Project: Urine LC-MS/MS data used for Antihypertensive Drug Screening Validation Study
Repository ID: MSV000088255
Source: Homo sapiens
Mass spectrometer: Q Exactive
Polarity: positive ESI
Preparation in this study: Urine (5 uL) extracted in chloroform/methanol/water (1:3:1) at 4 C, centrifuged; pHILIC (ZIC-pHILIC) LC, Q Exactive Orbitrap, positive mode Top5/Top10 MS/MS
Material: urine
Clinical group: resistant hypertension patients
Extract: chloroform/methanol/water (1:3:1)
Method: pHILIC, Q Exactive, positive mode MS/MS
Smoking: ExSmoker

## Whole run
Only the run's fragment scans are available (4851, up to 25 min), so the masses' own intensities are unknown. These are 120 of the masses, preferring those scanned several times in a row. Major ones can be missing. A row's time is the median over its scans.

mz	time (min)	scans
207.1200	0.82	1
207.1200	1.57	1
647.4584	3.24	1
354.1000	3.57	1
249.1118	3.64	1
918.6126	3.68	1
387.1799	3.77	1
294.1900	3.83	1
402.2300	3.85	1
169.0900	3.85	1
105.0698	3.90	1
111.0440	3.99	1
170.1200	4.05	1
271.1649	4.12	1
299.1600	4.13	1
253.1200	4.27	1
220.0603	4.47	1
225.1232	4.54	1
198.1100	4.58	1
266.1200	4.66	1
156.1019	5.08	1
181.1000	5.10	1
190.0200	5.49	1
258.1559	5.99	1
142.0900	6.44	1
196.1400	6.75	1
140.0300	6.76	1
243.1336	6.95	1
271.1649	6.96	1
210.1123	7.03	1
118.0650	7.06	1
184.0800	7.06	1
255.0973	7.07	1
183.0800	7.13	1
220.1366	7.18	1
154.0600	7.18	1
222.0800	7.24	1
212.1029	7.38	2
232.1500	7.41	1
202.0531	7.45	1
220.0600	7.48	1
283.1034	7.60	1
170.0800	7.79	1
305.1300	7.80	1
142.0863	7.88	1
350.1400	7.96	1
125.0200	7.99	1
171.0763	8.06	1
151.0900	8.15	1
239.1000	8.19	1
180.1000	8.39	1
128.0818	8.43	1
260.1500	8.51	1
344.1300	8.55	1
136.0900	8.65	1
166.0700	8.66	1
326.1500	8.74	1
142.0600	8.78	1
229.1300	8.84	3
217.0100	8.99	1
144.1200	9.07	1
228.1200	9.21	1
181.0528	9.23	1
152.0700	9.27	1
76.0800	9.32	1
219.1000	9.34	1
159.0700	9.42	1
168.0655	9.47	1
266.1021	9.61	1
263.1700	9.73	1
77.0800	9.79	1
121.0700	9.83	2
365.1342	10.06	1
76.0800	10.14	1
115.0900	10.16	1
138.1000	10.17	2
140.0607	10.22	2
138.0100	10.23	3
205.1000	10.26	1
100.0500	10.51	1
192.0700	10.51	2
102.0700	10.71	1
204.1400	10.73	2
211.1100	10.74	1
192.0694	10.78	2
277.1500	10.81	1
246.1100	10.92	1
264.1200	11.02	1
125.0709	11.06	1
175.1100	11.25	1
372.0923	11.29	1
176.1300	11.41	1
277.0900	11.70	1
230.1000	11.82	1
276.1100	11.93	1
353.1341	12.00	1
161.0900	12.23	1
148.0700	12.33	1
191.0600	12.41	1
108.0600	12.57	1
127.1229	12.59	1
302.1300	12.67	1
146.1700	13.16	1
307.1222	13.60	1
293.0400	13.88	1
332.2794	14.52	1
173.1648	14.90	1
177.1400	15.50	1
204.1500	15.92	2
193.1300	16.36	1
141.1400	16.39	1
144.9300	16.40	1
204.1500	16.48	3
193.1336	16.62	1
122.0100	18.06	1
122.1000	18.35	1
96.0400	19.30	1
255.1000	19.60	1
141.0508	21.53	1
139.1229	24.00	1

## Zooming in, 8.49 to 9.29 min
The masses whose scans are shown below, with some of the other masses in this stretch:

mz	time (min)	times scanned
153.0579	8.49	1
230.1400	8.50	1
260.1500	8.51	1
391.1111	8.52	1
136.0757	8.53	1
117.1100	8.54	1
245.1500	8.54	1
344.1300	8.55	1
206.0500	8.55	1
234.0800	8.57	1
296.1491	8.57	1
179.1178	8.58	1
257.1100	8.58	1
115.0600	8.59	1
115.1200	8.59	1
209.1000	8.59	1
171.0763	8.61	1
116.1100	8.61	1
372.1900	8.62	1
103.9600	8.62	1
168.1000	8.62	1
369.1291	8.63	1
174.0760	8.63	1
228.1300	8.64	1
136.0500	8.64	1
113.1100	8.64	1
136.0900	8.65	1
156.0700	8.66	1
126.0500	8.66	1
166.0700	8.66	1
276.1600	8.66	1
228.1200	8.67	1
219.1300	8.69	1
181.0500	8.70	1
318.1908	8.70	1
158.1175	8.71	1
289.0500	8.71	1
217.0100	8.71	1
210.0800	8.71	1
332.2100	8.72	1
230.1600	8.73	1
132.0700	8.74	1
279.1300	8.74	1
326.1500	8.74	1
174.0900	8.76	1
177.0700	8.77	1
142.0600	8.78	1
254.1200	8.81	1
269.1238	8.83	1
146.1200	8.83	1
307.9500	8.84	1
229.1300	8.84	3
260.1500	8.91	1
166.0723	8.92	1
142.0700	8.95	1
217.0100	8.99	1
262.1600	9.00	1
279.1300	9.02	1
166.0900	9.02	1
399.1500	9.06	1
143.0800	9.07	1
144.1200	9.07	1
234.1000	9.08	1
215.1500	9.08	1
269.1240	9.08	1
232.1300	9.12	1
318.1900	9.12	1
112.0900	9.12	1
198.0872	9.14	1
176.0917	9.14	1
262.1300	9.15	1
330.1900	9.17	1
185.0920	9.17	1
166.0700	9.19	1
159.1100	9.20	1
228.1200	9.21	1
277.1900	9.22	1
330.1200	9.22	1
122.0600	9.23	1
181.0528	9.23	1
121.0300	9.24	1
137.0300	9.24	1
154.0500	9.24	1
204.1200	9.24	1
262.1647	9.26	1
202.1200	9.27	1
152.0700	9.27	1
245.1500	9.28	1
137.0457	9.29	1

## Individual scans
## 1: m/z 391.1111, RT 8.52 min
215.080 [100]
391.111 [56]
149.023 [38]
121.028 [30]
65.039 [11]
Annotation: Small ions: 121.028 C7H5O2+, 65.039 C5H5+.

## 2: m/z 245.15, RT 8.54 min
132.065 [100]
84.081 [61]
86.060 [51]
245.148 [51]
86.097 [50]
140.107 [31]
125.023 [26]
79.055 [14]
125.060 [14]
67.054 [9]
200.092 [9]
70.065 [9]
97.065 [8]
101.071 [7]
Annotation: Small ions: 125.060 C7H9O2+, 101.071 C4H9N2O+, 97.065 C6H9O+, 86.097 C5H12N+, 86.060 C4H8NO+, 84.081 C5H10N+, 79.055 C6H7+, 70.065 C4H8N+, 67.054 C5H7+.

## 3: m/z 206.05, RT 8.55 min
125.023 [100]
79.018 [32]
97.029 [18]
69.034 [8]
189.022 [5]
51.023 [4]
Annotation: Small ions: 97.029 C5H5O2+, 69.034 C4H5O+.

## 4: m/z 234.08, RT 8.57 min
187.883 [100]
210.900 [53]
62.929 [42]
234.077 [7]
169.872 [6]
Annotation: Reads as inorganic or metal-containing ion. Estimated probability 0.80.

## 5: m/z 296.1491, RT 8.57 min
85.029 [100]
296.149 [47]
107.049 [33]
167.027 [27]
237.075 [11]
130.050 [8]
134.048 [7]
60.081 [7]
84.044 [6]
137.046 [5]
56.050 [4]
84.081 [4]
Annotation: Small ions: 137.046 C5H5N4O+, 130.050 C5H8NO3+, 107.049 C7H7O+, 85.029 C4H5O2+, 84.044 C4H6NO+, 60.081 C3H10N+.

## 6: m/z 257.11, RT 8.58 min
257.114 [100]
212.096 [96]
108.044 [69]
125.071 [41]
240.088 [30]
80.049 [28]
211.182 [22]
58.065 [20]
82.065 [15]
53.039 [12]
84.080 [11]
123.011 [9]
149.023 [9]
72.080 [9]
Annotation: Small ions: 82.065 C5H8N+, 80.049 C5H6N+, 72.080 C4H10N+, 58.065 C3H8N+, 53.039 C4H5+.

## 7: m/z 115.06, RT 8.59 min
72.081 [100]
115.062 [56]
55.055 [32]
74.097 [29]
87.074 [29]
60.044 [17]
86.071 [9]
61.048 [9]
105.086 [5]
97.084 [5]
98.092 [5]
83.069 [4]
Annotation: Small ions: 60.044 C2H6NO+.

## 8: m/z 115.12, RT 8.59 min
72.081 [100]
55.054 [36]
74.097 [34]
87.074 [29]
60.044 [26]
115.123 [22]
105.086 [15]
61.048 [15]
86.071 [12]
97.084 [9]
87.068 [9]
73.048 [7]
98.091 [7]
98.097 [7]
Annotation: No annotation.

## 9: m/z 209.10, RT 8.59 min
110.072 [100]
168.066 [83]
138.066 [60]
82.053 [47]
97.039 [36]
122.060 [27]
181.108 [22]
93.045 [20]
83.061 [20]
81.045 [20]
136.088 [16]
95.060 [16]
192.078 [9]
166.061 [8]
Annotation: Small ions: 110.072 C5H8N3+, 95.060 C5H7N2+, 83.061 C4H7N2+, 81.045 C4H5N2+.

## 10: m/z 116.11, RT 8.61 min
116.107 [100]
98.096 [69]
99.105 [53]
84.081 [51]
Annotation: No confident match or formula.

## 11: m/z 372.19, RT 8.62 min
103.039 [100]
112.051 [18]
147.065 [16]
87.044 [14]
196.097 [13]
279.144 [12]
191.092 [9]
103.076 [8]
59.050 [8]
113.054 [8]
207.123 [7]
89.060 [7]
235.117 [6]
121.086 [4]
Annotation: Small ions: 147.065 C6H11O4+, 103.076 C5H11O2+, 103.039 C4H7O3+, 89.060 C4H9O2+, 87.044 C4H7O2+, 59.050 C3H7O+.

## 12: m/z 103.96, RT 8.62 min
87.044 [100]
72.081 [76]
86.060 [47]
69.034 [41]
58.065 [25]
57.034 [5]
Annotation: No confident match or formula.

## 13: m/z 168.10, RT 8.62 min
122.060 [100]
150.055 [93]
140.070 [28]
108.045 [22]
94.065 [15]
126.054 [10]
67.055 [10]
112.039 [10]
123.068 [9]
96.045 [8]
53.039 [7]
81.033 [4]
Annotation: Small ions: 122.060 C7H8NO+, 112.039 C5H6NO2+, 108.045 C6H6NO+, 96.045 C5H6NO+, 94.065 C6H8N+.

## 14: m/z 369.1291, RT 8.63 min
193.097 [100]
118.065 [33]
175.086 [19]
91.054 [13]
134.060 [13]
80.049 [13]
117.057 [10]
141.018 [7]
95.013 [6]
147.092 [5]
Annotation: Small ions: 141.018 C6H5O4+, 134.060 C8H8NO+, 118.065 C8H8N+, 95.013 C5H3O2+, 91.054 C7H7+, 80.049 C5H6N+.

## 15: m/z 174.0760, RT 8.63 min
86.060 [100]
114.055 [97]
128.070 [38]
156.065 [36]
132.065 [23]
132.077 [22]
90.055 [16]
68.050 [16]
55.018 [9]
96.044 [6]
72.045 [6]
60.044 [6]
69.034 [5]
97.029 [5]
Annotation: Small ions: 132.065 C5H10NO3+, 114.055 C5H8NO2+, 96.044 C5H6NO+, 90.055 C3H8NO2+, 86.060 C4H8NO+, 72.045 C3H6NO+, 69.034 C4H5O+, 68.050 C4H6N+, 60.044 C2H6NO+, 55.018 C3H3O+.

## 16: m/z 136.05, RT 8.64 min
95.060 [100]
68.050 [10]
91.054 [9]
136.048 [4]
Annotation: Small ions: 68.050 C4H6N+.

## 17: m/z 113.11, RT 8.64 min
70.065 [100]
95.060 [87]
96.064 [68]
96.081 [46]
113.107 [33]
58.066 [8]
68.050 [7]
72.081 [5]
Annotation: Unknown.

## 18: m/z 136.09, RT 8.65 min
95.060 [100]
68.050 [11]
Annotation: Not annotated.

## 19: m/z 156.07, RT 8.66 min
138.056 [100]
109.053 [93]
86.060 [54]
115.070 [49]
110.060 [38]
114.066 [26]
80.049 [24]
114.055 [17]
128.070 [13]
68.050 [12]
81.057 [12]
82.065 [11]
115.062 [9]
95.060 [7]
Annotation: Small ions: 95.060 C5H7N2+, 82.065 C5H8N+, 80.049 C5H6N+.

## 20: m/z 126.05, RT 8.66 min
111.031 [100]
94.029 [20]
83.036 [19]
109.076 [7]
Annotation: No confident match or formula.

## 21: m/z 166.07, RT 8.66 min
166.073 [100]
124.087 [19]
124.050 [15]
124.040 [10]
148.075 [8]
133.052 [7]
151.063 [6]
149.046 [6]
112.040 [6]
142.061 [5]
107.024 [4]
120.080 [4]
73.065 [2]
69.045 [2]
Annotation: Small ions: 124.050 C5H6N3O+, 69.045 C3H5N2+.

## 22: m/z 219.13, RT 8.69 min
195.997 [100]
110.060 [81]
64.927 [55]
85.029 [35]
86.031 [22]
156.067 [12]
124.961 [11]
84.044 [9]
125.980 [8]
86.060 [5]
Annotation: Not annotated.

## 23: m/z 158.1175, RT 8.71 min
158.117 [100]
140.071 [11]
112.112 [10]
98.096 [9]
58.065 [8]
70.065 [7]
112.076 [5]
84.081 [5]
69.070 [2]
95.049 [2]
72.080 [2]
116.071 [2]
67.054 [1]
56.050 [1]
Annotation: Small ions: 112.112 C7H14N+, 112.076 C6H10NO+, 98.096 C6H12N+, 84.081 C5H10N+, 72.080 C4H10N+, 70.065 C4H8N+, 69.070 C5H9+, 67.054 C5H7+, 58.065 C3H8N+, 56.050 C3H6N+.

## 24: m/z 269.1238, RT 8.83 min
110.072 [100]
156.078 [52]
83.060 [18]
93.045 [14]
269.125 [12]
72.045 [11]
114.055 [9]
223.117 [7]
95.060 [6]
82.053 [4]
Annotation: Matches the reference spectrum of N-Acetyl-L-carnosine. Formula C11H16N4O4, ion [M+H]+, structure CC(=O)NCCC(=O)NC(Cc1cnc[nH]1)C(=O)O. Compound class: Organic acids and derivatives / Peptidomimetics.
Annotated peaks: 72.045 C3H6NO+ | 83.060 C4H7N2+ | 93.045 C5H5N2+ | 95.060 C5H7N2+ | 110.072 C5H8N3+ histidine immonium | 114.055 C5H8NO2+ | 269.125 C11H17N4O4+ precursor

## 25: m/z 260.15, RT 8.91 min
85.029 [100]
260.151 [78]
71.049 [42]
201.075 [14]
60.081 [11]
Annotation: acylcarnitine; CAR 5:1;O; C12H21NO5; [M+H]+. Only the carbons, unsaturation and extra oxygens of the chain are known.
Annotated peaks: 60.081 C3H10N+ | 71.049 C4H7O+ | 85.029 C4H5O2+ | 201.075 C9H13O5+ loss of C3H9N | 260.151 C12H22NO5+ precursor

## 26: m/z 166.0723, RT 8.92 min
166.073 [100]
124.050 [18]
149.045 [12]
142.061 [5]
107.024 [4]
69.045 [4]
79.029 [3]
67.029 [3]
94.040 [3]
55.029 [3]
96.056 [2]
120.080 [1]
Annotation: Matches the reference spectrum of 7-MeG. Formula C6H7N5O, ion [M+H]+, structure N=c1nc(O)c2c(ncn2C)[nH]1. (Organoheterocyclic compounds > Imidazopyrimidines).
Annotated peaks: 55.029 C2H3N2+ | 67.029 C3H3N2+ loss of C3H5N3O | 69.045 C3H5N2+ loss of C3H3N3O | 79.029 C4H3N2+ loss of C2H5N3O | 94.040 C4H4N3+ loss of C2H4N2O | 96.056 C4H6N3+ loss of C2H2N2O | 107.024 C5H3N2O+ loss of CH5N3 | 124.050 C5H6N3O+ loss of CH2N2 | 149.045 C6H5N4O+ loss of NH3 | 166.073 C6H8N5O+ precursor

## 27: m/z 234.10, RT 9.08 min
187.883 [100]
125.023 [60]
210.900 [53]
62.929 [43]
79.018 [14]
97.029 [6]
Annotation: Small ions: 97.029 C5H5O2+.

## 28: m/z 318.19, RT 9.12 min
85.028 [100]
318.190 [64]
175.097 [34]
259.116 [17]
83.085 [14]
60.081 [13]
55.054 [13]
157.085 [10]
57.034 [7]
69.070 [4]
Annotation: [M+H]+ of CAR 8:1;O2, C15H27NO6 (rule-based lipid annotation).
Annotated peaks: 55.054 C4H7+ | 57.034 C3H5O+ | 60.081 C3H10N+ | 69.070 C5H9+ | 83.085 C6H11+ | 85.028 C4H5O2+ | 157.085 C8H13O3+ | 175.097 C8H15O4+ | 318.190 C15H28NO6+ precursor

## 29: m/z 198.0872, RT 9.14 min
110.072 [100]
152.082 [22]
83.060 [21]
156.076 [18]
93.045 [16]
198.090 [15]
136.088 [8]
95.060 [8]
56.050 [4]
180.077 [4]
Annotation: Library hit: N-Acetylhistidine; C8H11N3O3; [M+H]+; O=C(C)NC(Cc1cnc[nH]1)C(=O)O. (Organic acids and derivatives > Carboxylic acids and derivatives).
Annotated peaks: 56.050 C3H6N+ | 83.060 C4H7N2+ | 93.045 C5H5N2+ | 95.060 C5H7N2+ | 110.072 C5H8N3+ histidine immonium | 152.082 C7H10N3O+ loss of CH2O2 | 156.076 C6H10N3O2+ loss of C2H2O | 180.077 C8H10N3O2+ loss of H2O

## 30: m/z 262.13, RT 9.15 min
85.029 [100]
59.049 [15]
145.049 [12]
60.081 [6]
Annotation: Small ions: 145.049 C6H9O4+, 85.029 C4H5O2+, 60.081 C3H10N+, 59.049 C3H7O+.

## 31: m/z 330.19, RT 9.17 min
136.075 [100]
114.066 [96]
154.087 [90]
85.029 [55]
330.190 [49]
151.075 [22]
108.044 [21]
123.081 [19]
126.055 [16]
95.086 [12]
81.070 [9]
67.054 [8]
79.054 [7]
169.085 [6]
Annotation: [M+H]+ of CAR 9:2;O2, C16H27NO6 (rule-based lipid annotation). The places of the oxygens and of any double bond are not determined.
Annotated peaks: 67.054 C5H7+ | 79.054 C6H7+ | 81.070 C6H9+ | 85.029 C4H5O2+ | 95.086 C7H11+ | 108.044 C6H6NO+ | 123.081 C8H11O+ | 126.055 C6H8NO2+ | 136.075 C8H10NO+ | 151.075 C9H11O2+ | 154.087 C8H12NO2+ | 169.085 C9H13O3+ | 330.190 C16H28NO6+ precursor

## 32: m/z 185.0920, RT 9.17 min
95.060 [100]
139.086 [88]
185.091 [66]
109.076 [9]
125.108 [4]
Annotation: Small ions: 109.076 C6H9N2+, 95.060 C5H7N2+.

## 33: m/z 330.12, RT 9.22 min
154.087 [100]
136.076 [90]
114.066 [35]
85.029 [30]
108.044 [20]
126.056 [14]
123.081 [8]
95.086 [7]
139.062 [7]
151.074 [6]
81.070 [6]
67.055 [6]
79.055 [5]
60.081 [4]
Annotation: Small ions: 154.087 C8H12NO2+, 136.076 C8H10NO+, 114.066 C4H8N3O+, 108.044 C6H6NO+, 95.086 C7H11+, 85.029 C4H5O2+, 81.070 C6H9+, 67.055 C5H7+.

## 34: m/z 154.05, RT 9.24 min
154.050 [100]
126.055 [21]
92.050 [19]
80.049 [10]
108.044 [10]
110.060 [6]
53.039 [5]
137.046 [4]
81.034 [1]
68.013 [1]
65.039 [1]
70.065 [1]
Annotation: Level 3: C7H7NO3 | [M+H]+ | 1-Methyl-6-oxo-1,6-dihydropyridine-3-carboxylic acid or isomer | Cn1cc(C(=O)O)ccc1=O The spectrum does not separate it from 3-amino-5-hydroxybenzoic acid (Nc1cc(O)cc(C(=O)O)c1). Class: Pyridines and derivatives.
Annotated peaks: 53.039 C4H5+ | 65.039 C5H5+ loss of C2H3NO3 | 80.049 C5H6N+ loss of C2H2O3 | 108.044 C6H6NO+ loss of CH2O2 | 110.060 C6H8NO+ loss of CO2 | 126.055 C6H8NO2+ loss of CO | 154.050 C7H8NO3+ precursor

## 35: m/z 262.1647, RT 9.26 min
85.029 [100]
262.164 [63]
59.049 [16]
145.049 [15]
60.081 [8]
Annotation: acylcarnitine; CAR 5:0;O; C12H23NO5; [M+H]+.
Annotated peaks: 59.049 C3H7O+ | 60.081 C3H10N+ | 85.029 C4H5O2+ | 145.049 C6H9O4+ | 262.164 C12H24NO5+ precursor

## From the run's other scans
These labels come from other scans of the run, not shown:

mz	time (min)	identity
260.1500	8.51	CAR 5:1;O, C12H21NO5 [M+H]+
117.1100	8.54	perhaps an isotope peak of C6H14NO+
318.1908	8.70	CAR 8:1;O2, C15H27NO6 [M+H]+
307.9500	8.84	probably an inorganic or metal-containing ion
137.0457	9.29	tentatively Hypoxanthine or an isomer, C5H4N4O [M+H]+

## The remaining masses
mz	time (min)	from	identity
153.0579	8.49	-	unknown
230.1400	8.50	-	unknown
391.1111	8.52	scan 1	unknown
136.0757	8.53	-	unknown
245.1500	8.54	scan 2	unknown
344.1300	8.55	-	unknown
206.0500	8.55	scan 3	unknown
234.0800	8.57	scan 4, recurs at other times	probably an inorganic or metal-containing ion (perhaps background, or a peak's tail)
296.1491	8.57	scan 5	unknown
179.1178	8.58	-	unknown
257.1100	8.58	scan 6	unknown
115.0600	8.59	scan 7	unknown
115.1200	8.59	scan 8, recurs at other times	unknown (perhaps background, or a peak's tail)
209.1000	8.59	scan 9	unknown
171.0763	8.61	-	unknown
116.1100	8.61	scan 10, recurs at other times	unknown (perhaps background, or a peak's tail)
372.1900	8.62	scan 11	unknown
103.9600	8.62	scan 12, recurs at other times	unknown (perhaps background, or a peak's tail)
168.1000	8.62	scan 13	unknown
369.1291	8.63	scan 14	unknown
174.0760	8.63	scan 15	unknown
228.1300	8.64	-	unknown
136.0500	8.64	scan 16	unknown
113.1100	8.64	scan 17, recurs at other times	unknown (perhaps background, or a peak's tail)
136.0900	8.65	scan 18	unknown
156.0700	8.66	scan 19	unknown
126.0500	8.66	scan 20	unknown
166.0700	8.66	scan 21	unknown
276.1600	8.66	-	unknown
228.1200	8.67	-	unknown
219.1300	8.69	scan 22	unknown
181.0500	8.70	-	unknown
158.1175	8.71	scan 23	unknown
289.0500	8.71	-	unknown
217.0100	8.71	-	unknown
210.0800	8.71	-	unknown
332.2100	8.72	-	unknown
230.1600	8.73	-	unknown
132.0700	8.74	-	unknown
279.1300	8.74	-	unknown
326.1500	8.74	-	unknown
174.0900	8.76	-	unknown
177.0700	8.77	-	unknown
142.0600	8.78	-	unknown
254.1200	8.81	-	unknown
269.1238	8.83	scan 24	putatively N-Acetyl-L-carnosine, C11H16N4O4 [M+H]+
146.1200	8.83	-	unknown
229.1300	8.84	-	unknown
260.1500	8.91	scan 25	CAR 5:1;O, C12H21NO5 [M+H]+
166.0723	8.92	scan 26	putatively 7-MeG, C6H7N5O [M+H]+
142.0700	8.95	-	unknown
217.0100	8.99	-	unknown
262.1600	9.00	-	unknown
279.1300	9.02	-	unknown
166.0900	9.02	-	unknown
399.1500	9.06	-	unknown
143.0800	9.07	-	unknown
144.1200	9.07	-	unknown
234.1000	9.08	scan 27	unknown
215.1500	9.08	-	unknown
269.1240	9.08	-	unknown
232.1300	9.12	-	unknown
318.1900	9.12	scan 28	CAR 8:1;O2, C15H27NO6 [M+H]+
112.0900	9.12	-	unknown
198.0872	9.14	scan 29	putatively N-Acetylhistidine, C8H11N3O3 [M+H]+
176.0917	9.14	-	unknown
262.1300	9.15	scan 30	unknown
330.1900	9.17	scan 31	CAR 9:2;O2, C16H27NO6 [M+H]+
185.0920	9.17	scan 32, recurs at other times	unknown (perhaps background, or a peak's tail)
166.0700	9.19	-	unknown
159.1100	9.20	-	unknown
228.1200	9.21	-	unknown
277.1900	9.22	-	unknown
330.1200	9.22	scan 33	unknown
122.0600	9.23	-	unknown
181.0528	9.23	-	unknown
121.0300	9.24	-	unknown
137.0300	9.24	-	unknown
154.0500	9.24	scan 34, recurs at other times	tentatively 1-Methyl-6-oxo-1,6-dihydropyridine-3-carboxylic acid or an isomer, C7H7NO3 [M+H]+ (perhaps background, or a peak's tail)
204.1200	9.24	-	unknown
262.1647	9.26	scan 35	CAR 5:0;O, C12H23NO5 [M+H]+
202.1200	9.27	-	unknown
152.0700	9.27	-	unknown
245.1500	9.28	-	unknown